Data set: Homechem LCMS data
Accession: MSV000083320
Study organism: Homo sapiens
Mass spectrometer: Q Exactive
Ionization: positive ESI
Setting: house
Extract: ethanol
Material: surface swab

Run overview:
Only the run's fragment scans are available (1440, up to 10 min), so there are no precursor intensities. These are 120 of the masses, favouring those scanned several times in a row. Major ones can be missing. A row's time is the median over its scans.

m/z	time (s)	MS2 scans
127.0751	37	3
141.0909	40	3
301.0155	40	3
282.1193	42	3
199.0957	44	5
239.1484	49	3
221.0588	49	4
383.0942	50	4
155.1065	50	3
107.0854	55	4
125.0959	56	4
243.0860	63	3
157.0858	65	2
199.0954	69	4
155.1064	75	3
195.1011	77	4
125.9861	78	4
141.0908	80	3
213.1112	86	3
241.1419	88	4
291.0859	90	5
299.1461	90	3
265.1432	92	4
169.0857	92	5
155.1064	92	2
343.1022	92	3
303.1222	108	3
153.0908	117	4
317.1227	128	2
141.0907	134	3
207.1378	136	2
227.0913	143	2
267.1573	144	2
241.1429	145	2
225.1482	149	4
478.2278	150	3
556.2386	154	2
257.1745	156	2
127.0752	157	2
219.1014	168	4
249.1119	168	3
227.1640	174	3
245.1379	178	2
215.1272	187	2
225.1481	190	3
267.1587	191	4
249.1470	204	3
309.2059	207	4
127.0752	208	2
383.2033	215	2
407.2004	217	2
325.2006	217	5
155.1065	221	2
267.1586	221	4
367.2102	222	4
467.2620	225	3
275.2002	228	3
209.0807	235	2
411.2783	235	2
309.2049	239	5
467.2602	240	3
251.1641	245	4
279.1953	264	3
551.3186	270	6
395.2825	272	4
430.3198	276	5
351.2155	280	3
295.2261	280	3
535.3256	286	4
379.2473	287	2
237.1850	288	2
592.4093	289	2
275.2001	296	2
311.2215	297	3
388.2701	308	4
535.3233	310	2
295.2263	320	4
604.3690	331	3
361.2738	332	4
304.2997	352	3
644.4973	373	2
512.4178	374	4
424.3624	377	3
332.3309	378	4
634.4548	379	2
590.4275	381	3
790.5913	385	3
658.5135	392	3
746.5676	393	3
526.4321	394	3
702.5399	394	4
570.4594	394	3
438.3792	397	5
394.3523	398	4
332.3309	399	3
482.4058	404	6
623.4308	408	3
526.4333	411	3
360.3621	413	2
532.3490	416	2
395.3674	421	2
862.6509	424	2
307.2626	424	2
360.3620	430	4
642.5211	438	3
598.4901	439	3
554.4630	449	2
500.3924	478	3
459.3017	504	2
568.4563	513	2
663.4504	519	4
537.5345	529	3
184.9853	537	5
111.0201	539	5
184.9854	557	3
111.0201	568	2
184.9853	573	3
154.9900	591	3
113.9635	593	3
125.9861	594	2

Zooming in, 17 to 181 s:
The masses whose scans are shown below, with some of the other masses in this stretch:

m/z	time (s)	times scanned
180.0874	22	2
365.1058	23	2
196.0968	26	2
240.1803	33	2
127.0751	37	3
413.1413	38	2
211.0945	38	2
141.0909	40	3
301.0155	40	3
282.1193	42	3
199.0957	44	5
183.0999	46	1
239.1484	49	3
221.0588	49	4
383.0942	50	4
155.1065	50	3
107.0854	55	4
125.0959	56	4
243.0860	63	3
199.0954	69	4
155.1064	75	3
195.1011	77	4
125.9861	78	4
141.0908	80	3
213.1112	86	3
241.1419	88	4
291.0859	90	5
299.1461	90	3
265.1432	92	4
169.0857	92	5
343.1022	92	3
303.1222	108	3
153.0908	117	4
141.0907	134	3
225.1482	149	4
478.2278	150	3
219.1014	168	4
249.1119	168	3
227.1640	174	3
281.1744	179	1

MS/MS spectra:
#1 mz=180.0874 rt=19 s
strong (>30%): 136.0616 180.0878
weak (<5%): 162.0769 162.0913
Best ion formula, uncertain: C7H10N5O+.
Peaks:
  136.0616 = C5H6N5+ (C2H4O lost)
  180.0878 = precursor
Structure candidates for C7H9N5O [M+H]+, most likely first:
  2-(6-aminopurin-9-yl)ethanol, Nc1ncnc2c1ncn2CCO: 0.29
  2-(6-imino-7H-purin-1-yl)ethanol, N=c1c2[nH]cnc2ncn1CCO: 0.11
  something else: 0.60

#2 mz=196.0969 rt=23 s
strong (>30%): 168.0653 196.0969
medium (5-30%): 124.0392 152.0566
C10H14NO3+; most likely C10H14NO3 as [M]+. No structure assigned.
Peaks:
  124.0392 = C6H6NO2+ (C4H8O lost)
  168.0653 = C8H10NO3+ (C2H4 lost)
  196.0969 = precursor
Structure candidates for C10H14NO3 [M]+, most likely first:
  CCOC(=O)c1ccc[n+](CCO)c1 (in silico): 0.17
  CCOC(=O)c1cc[n+](CCO)cc1 (in silico): 0.04
  something else: 0.79

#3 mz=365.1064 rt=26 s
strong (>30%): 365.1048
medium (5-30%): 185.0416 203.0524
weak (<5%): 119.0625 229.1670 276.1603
Best ion formula, uncertain: C13H18N4NaO7+.
Peaks:
  185.0416 = C6H10NaO5+ (C7H8N4O2 lost)
  203.0524 = C6H12NaO6+ (C7H6N4O lost)
  365.1048 = precursor

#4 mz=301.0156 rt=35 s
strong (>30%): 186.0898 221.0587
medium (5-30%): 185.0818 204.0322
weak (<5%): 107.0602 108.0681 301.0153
Mass differences fit SO3 to 221.0587. Ranked ion formulas (unconfirmed): C10H10ClN4O3S+, score 0.30. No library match.

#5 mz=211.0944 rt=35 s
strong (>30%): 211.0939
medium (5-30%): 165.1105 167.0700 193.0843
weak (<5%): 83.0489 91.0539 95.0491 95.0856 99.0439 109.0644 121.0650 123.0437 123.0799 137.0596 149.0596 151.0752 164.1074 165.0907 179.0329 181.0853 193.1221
Ion formula C9H16NaO4+; adduct and structure open.

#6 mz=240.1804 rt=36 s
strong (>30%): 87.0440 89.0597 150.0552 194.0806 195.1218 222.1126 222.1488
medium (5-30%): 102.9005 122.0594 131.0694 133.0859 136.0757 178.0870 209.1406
Ion formula C10H26NO5+; adduct and structure open. A better scan would help confirm this.

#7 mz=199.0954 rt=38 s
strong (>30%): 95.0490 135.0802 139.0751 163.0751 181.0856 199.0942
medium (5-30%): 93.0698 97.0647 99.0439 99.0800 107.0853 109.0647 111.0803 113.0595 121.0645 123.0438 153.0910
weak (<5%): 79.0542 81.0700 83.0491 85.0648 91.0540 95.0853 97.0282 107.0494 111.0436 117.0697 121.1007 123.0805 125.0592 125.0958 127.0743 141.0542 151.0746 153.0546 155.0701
Mass differences fit H2O to 181.0856, 2 H2O to 163.0751, CH2O2 to 153.0910, C2H4O2 to 139.0751. Fragments with one fitting formula: 153.0910 C9H13O2+, 141.0542 C7H9O3+, 123.0438 C7H7O2+, 121.0645 C8H9O+, 113.0595 C6H9O2+, 111.0803 C7H11O+, 109.0647 C7H9O+, 107.0853 C8H11+, 99.0800 C6H11O+, 99.0439 C5H7O2+, 97.0647 C6H9O+, 95.0853 C7H11+, 95.0490 C6H7O+, 93.0698 C7H9+, 91.0540 C7H7+, 85.0648 C5H9O+, 81.0700 C6H9+, 79.0542 C6H7+. No confident formula. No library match.

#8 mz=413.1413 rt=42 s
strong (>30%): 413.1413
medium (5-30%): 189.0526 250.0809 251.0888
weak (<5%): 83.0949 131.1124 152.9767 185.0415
Tentatively COc1cc(CC(O)CO)cc(OC)c1OC1OC(CO)C(O)C(O)C1O or a related isomer (C17H26O10, [M+Na]+).
Peaks:
  185.0415 = C6H10NaO5+
  189.0526 = C9H10NaO3+
  250.0809 = C11H15NaO5+•
  251.0888 = C11H16NaO5+ (C6H10O5 lost)
  413.1413 = precursor

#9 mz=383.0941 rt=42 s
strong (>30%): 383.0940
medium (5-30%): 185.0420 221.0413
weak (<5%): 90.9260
C15H20NaO10+; most likely C15H20O10 as [M+Na]+. No structure assigned.
Peaks:
  185.0420 = C6H10NaO5+ (C9H10O5 lost)
  221.0413 = C9H10NaO5+ (C6H10O5 lost)
  383.0940 = precursor
Structure candidates for C15H20O10 [M+Na]+, most likely first:
  Glucosyringic acid, COc1cc(C(=O)O)cc(OC)c1OC1OC(CO)C(O)C(O)C1O: 0.14
  Benzoic acid + 1O, 2MeO, O-Hex, COc1cc(C(=O)OC2OC(CO)C(O)C(O)C2O)cc(OC)c1O: 0.09
  COc1cc(C(=O)OC2OC(CO)C(O)C(O)C2O)cc(O)c1OC: 0.08
  something else: 0.69

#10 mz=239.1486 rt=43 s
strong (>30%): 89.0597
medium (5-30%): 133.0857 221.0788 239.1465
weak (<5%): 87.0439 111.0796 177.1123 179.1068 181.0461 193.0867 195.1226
Likely pentaethylene glycol, OCCOCCOCCOCCOCCO (C10H22O6, [M+H]+). Class: Organooxygen compounds.
Peaks:
  89.0597 = C4H9O2+ (*CCOCCO)
  133.0857 = C6H13O3+ (*CCOCCOCCO)
  239.1465 = precursor
Structure candidates for C10H22O6 [M+H]+, most likely first:
  pentaethylene glycol, OCCOCCOCCOCCOCCO: 0.88
  something else: 0.12

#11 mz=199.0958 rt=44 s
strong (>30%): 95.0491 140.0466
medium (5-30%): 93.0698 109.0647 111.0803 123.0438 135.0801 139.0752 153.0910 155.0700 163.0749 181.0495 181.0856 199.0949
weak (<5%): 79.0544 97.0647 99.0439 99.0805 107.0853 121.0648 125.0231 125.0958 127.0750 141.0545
Best ion formula, uncertain: C10H15O4+. A better scan would help confirm this.
Peaks:
  93.0698 = C7H9+ (C3H6O4 lost)
  95.0491 = C6H7O+ (C4H8O3 lost)
  99.0439 = C5H7O2+ (C5H8O2 lost)
  99.0805 = C6H11O+ (C4H4O3 lost)
  107.0853 = C8H11+ (C2H4O4 lost)
  109.0647 = C7H9O+ (C3H6O3 lost)
  111.0803 = C7H11O+ (C3H4O3 lost)
  123.0438 = C7H7O2+ (C3H8O2 lost)
  139.0752 = C8H11O2+ (C2H4O2 lost)
  140.0466 = C7H8O3+•
  153.0910 = C9H13O2+ (CH2O2 lost)
  155.0700 = C8H11O3+ (C2H4O lost)
  163.0749 = C10H11O2+ (2 H2O lost)
  181.0856 = C10H13O3+ (H2O lost)
  199.0949 = precursor

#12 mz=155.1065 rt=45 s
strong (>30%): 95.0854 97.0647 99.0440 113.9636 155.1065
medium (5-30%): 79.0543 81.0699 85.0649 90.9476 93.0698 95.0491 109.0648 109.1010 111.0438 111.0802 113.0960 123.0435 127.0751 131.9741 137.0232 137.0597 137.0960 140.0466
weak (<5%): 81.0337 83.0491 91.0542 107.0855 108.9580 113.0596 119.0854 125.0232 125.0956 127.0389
C9H15O2+; most likely C9H14O2 as [M+H]+. No structure assigned.
Peaks:
  79.0543 = C6H7+ (C3H8O2 lost)
  81.0699 = C6H9+ (C3H6O2 lost)
  85.0649 = C5H9O+ (C4H6O lost)
  93.0698 = C7H9+ (C2H6O2 lost)
  95.0491 = C6H7O+ (C3H8O lost)
  95.0854 = C7H11+ (C2H4O2 lost)
  97.0647 = C6H9O+ (C3H6O lost)
  99.0440 = C5H7O2+ (C4H8 lost)
  107.0855 = C8H11+ (CH4O2 lost)
  109.0648 = C7H9O+ (C2H6O lost)
  109.1010 = C8H13+ (CH2O2 lost)
  111.0438 = C6H7O2+ (C3H8 lost)
  111.0802 = C7H11O+ (C2H4O lost)
  113.0960 = C7H13O+ (C2H2O lost)
  127.0751 = C7H11O2+ (C2H4 lost)
  137.0960 = C9H13O+ (H2O lost)
  155.1065 = precursor

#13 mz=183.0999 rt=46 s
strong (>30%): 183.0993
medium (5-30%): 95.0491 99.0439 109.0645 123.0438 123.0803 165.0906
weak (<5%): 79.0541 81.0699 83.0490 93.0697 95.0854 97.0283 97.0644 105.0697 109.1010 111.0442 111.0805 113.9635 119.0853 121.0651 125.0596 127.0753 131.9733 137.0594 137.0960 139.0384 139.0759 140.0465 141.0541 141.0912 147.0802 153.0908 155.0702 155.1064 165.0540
Fragments with one fitting formula: 155.1064 C9H15O2+, 155.0702 C8H11O3+, 141.0912 C8H13O2+, 137.0960 C9H13O+, 127.0753 C7H11O2+, 125.0596 C7H9O2+, 123.0803 C8H11O+, 123.0438 C7H7O2+, 119.0853 C9H11+, 109.1010 C8H13+, 109.0645 C7H9O+, 105.0697 C8H9+, 99.0439 C5H7O2+, 97.0644 C6H9O+, 97.0283 C5H5O2+, 95.0854 C7H11+, 95.0491 C6H7O+, 93.0697 C7H9+, 83.0490 C5H7O+, 81.0699 C6H9+. No confident formula. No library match.

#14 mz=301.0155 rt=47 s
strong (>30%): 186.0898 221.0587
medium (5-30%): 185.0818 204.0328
Mass differences fit SO3 to 221.0587. Ranked ion formulas (unconfirmed): C10H10ClN4O3S+, score 0.39. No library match.

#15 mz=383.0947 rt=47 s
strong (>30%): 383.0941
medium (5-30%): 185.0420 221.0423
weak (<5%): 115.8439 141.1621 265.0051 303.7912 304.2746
Likely COc1cc(C(=O)OC2OC(CO)C(O)C(O)C2O)cc(O)c1OC or a close isomer (C15H20O10, [M+Na]+).
Peaks:
  185.0420 = C6H10NaO5+ (C9H10O5 lost)
  221.0423 = C9H10NaO5+ (C6H10O5 lost)
  383.0941 = precursor

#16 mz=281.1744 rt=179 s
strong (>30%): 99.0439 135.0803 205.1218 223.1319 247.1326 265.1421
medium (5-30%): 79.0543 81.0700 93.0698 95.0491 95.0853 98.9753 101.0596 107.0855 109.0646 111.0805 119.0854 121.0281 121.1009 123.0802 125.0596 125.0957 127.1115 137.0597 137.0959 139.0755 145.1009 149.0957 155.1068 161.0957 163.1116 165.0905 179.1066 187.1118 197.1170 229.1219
C16H25O4+; most likely C16H24O4 as [M+H]+. No structure assigned.
Peaks:
  79.0543 = C6H7+
  81.0700 = C6H9+
  93.0698 = C7H9+ (C9H16O4 lost)
  95.0491 = C6H7O+ (C10H18O3 lost)
  95.0853 = C7H11+ (C9H14O4 lost)
  99.0439 = C5H7O2+ (C11H18O2 lost)
  101.0596 = C5H9O2+ (C11H16O2 lost)
  107.0855 = C8H11+ (C8H14O4 lost)
  109.0646 = C7H9O+ (C9H16O3 lost)
  111.0805 = C7H11O+ (C9H14O3 lost)
  119.0854 = C9H11+ (C7H14O4 lost)
  121.0281 = C7H5O2+ (C9H20O2 lost)
  121.1009 = C9H13+ (C7H12O4 lost)
  123.0802 = C8H11O+ (C8H14O3 lost)
  125.0596 = C7H9O2+ (C9H16O2 lost)
  127.1115 = C8H15O+ (C8H10O3 lost)
  137.0597 = C8H9O2+ (C8H16O2 lost)
  137.0959 = C9H13O+ (C7H12O3 lost)
  139.0755 = C8H11O2+ (C8H14O2 lost)
  145.1009 = C11H13+ (C5H12O4 lost)
  149.0957 = C10H13O+ (C6H12O3 lost)
  155.1068 = C9H15O2+ (C7H10O2 lost)
  161.0957 = C11H13O+ (C5H12O3 lost)
  163.1116 = C11H15O+ (C5H10O3 lost)
  165.0905 = C10H13O2+ (C6H12O2 lost)
  179.1066 = C11H15O2+ (C5H10O2 lost)
  187.1118 = C13H15O+
  197.1170 = C11H17O3+ (C5H8O lost)
  205.1218 = C13H17O2+ (C3H8O2 lost)
  223.1319 = C13H19O3+ (C3H6O lost)
  229.1219 = C15H17O2+
  247.1326 = C15H19O3+
Structure candidates for C16H24O4 [M+H]+, most likely first:
  2,7,13,18-tetraoxatetracyclo[10.8.0.03,8.014,19]icos-9-ene, C1=CC2OCCCC2OC2CC3OCCCC3OC2C1: 0.08
  2,7,12,17-tetraoxatetracyclo[9.9.0.03,8.013,18]icos-4-ene, C1=CC2OC3CCC4OCCCC4OC3CCC2OC1: 0.06
  something else: 0.86

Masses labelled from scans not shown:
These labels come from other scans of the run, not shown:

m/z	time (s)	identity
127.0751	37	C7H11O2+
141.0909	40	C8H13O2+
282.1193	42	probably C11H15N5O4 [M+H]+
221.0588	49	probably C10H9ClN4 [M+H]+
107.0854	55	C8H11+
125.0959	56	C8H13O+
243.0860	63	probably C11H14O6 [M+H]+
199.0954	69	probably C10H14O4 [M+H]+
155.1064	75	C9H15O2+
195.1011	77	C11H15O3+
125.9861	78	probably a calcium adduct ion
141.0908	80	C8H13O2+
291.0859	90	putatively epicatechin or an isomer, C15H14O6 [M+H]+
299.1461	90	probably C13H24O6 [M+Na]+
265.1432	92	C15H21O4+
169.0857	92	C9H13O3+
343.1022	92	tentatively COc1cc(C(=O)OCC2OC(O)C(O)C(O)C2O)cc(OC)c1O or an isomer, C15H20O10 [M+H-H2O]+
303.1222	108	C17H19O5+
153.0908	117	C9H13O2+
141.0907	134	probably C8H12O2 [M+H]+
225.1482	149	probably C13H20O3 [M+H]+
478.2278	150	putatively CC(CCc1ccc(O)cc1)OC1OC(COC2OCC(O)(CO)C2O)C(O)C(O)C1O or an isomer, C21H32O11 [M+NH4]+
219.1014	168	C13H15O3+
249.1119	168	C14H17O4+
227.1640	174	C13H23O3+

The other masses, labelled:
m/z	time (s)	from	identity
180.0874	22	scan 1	tentatively C7H10N5O+
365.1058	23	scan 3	tentatively C13H18N4NaO7+
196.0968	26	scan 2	probably C10H14NO3 [M]+
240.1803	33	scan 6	probably C10H26NO5+
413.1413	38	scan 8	tentatively COc1cc(CC(O)CO)cc(OC)c1OC1OC(CO)C(O)C(O)C1O or an isomer, C17H26O10 [M+Na]+
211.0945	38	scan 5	probably C9H16NaO4+
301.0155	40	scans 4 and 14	unassigned
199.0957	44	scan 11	tentatively C10H15O4+
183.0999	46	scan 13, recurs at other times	unassigned (perhaps background, or a peak's tail)
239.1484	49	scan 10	likely pentaethylene glycol, C10H22O6 [M+H]+, usually a lab contaminant
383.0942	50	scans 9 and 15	likely COc1cc(C(=O)OC2OC(CO)C(O)C(O)C2O)cc(O)c1OC or an isomer, C15H20O10 [M+Na]+
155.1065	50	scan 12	probably C9H14O2 [M+H]+
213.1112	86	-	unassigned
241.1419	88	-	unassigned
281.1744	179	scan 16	probably C16H24O4 [M+H]+